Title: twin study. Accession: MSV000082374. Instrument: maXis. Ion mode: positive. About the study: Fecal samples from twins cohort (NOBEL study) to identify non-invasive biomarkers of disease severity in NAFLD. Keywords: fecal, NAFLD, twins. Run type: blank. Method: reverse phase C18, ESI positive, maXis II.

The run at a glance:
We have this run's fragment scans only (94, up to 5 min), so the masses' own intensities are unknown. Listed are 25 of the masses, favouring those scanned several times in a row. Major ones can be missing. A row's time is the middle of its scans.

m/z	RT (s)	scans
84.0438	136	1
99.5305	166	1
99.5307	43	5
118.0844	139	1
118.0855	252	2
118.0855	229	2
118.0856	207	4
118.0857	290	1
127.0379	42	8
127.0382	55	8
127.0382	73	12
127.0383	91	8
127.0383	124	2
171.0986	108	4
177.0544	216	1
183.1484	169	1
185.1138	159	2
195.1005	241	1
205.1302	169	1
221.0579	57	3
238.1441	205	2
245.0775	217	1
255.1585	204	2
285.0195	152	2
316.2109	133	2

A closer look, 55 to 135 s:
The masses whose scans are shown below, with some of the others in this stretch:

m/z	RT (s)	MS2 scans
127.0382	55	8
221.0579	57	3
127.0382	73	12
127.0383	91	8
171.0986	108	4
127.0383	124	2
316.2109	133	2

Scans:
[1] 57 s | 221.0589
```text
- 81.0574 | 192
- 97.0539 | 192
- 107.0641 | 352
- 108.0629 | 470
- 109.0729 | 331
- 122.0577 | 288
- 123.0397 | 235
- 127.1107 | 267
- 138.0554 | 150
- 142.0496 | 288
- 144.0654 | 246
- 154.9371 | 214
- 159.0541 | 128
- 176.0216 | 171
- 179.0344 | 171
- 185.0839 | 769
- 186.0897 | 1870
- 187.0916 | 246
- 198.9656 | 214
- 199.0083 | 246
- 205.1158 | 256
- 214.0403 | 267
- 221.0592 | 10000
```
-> Tentative composition C10H10ClN4+. This spectrum alone may not be enough to confirm it.

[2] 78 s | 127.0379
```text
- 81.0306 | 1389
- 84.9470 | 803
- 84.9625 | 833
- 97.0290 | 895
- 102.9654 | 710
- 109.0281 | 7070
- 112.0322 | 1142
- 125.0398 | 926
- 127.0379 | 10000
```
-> The ion is C6H7O3+. This scan alone may not settle the call.
Annotated peaks:
  97.0290 C5H5O2+ (loss of CH2O)
  109.0281 C6H5O2+ (loss of H2O)
  127.0379 C6H7O3+ (precursor)

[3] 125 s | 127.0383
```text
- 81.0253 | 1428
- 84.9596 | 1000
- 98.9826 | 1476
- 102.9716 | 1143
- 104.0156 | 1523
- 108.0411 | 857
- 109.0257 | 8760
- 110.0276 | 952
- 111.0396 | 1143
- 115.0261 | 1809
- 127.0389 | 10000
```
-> Tentative composition C6H7O3+. This spectrum alone may not be enough to confirm it.

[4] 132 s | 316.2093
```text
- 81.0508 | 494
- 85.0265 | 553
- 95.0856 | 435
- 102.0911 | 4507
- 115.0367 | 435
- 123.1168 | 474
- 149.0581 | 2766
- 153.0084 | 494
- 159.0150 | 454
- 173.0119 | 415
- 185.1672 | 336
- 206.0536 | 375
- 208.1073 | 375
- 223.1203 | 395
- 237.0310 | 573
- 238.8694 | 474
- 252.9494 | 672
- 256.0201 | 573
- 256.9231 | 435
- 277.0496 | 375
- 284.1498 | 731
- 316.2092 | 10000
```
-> By mass alone: 123.1168 C9H15+, 95.0856 C7H11+. No formula scored well. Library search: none.

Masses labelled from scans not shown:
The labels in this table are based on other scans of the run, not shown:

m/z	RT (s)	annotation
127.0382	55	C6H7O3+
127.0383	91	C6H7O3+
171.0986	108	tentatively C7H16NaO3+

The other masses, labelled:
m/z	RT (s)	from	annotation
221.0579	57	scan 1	tentatively C10H10ClN4+
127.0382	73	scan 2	probably C6H7O3+
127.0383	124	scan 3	tentatively C6H7O3+
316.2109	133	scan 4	unassigned